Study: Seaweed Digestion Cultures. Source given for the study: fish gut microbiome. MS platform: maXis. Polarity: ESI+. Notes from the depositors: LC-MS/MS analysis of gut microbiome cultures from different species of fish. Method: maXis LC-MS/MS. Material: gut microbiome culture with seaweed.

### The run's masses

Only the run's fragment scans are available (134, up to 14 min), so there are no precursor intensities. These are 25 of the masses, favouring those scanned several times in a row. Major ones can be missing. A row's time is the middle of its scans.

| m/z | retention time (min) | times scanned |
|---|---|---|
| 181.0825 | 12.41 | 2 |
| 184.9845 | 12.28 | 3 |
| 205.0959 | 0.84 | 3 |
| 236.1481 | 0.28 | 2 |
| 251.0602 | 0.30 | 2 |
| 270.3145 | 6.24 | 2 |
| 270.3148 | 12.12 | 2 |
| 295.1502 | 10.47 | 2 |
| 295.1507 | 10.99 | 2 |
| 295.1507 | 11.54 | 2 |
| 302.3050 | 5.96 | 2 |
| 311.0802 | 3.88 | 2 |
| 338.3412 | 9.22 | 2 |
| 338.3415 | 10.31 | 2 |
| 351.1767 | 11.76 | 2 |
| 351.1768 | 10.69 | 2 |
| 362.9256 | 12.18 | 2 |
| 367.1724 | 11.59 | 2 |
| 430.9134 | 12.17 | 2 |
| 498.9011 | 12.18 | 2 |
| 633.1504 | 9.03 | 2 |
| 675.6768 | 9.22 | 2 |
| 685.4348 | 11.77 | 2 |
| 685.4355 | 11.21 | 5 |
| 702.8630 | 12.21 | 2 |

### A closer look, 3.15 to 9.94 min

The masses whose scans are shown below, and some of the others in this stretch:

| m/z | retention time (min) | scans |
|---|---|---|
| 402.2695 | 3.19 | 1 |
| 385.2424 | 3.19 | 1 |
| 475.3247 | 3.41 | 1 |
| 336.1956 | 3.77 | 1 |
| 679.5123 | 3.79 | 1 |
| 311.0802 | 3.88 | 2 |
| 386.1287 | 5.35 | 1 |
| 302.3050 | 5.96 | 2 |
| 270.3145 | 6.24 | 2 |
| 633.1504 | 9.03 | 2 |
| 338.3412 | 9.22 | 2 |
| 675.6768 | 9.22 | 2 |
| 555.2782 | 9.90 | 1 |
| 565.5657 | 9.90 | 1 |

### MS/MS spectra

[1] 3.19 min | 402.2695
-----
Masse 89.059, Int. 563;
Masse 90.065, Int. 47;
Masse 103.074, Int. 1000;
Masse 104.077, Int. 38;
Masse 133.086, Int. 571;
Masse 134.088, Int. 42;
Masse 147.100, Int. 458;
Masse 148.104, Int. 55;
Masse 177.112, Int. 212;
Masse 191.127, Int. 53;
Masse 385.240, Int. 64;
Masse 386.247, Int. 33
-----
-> [M+NH4]+ of C17H36O9, probably COCCOCCOCCOCCOCCOCCOCCOCCO. Class: Organooxygen compounds.
Structure candidates for C17H36O9 [M+NH4]+, most likely first: COCCOCCOCCOCCOCCOCCOCCOCCO 0.77; something else 0.23
Peak assignments: 191.127 C9H19O4+; 177.112 C8H17O4+; 147.100 C7H15O3+; 133.086 C6H13O3+; 103.074 C5H11O2+; 89.059 C4H9O2+

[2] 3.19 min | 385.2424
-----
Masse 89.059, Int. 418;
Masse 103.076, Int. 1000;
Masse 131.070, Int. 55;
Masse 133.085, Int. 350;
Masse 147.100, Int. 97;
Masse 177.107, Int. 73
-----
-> Appears at about the same time as scan 1, and together they fit one molecule, C17H36O9, as [M+NH4]+ there and [M+H]+ here. Tentatively COCCOCCOCCOCCOCCOCCOCCOCCO (C17H36O9, [M+H]+). Class: Organooxygen compounds.
Structure candidates for C17H36O9 [M+H]+, most likely first: COCCOCCOCCOCCOCCOCCOCCOCCO 0.67; something else 0.33
Peak assignments: 133.085 C6H13O3+; 131.070 C6H11O3+; 103.076 C5H11O2+; 89.059 C4H9O2+

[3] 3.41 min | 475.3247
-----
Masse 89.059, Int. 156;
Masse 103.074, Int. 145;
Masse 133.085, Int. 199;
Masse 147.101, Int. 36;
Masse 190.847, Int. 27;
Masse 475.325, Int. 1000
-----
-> Tentatively O=C1CCCCC(=O)NCCCCCCNC(=O)CCCCC(=O)NCCCCCCN1 (C24H44N4O4, [M+Na]+). Class: Lactams. Another ion of the same compound would help confirm this.

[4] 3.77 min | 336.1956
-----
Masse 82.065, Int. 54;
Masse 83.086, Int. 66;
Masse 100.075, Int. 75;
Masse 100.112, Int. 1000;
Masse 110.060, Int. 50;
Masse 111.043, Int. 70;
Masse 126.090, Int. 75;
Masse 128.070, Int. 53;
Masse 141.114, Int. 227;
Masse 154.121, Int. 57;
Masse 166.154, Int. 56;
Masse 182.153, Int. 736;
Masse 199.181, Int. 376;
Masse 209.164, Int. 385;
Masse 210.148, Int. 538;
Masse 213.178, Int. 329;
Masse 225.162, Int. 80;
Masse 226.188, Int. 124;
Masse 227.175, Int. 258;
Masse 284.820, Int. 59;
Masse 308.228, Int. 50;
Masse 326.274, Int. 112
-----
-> By mass alone: 100.112 C6H14N+, 83.086 C6H11+.

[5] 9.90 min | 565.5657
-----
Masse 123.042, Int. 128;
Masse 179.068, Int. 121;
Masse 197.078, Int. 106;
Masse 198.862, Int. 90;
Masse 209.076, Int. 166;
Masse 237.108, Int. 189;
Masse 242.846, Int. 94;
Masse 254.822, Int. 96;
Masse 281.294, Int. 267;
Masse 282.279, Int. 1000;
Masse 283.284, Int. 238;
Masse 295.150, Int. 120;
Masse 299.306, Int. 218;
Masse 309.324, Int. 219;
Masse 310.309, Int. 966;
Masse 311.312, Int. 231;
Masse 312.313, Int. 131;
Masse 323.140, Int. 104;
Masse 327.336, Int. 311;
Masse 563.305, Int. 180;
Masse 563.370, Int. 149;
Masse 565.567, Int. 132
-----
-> Tentative composition C36H73N2O2+.
Structure candidates for C36H72N2O2 [M+H]+, most likely first: N-[2-(hexadecanoylamino)ethyl]octadecanamide, CCCCCCCCCCCCCCCCCC(=O)NCCNC(=O)CCCCCCCCCCCCCCC 0.39; N-[4-(hexadecanoylamino)butyl]hexadecanamide, CCCCCCCCCCCCCCCC(=O)NCCCCNC(=O)CCCCCCCCCCCCCCC 0.05; something else 0.56
Peak assignments: 565.567 precursor; 327.336 C20H43N2O+; 310.309 C20H40NO+; 299.306 C18H39N2O+; 282.279 C18H36NO+; 281.294 C18H37N2+

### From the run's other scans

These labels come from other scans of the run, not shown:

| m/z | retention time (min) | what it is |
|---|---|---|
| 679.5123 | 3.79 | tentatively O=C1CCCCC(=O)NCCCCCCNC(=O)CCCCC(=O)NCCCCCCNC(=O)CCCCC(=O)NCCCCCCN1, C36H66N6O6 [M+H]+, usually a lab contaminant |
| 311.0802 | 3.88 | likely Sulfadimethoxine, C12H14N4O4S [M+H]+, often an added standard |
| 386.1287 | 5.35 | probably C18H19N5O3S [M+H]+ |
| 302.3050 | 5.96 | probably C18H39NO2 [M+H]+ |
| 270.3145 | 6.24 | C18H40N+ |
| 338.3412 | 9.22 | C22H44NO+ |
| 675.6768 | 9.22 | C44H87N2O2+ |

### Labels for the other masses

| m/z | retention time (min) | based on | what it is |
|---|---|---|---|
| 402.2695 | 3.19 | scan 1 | likely COCCOCCOCCOCCOCCOCCOCCOCCO, C17H36O9 [M+NH4]+, usually a lab contaminant |
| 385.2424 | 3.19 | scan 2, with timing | probably [M+H]+ of the molecule that gives 402.2695 (likely COCCOCCOCCOCCOCCOCCOCCOCCO), usually a lab contaminant |
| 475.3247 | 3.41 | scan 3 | tentatively O=C1CCCCC(=O)NCCCCCCNC(=O)CCCCC(=O)NCCCCCCN1, C24H44N4O4 [M+Na]+, usually a lab contaminant |
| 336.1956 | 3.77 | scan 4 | unassigned |
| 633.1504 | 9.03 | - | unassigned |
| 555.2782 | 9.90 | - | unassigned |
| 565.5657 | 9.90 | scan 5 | tentatively C36H73N2O2+ |

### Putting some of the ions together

- At 3.19 min, 2 masses probably come from one molecule, likely COCCOCCOCCOCCOCCOCCOCCOCCO (C17H36O9), usually a lab contaminant: 402.2695 [M+NH4]+ and 385.2424 [M+H]+.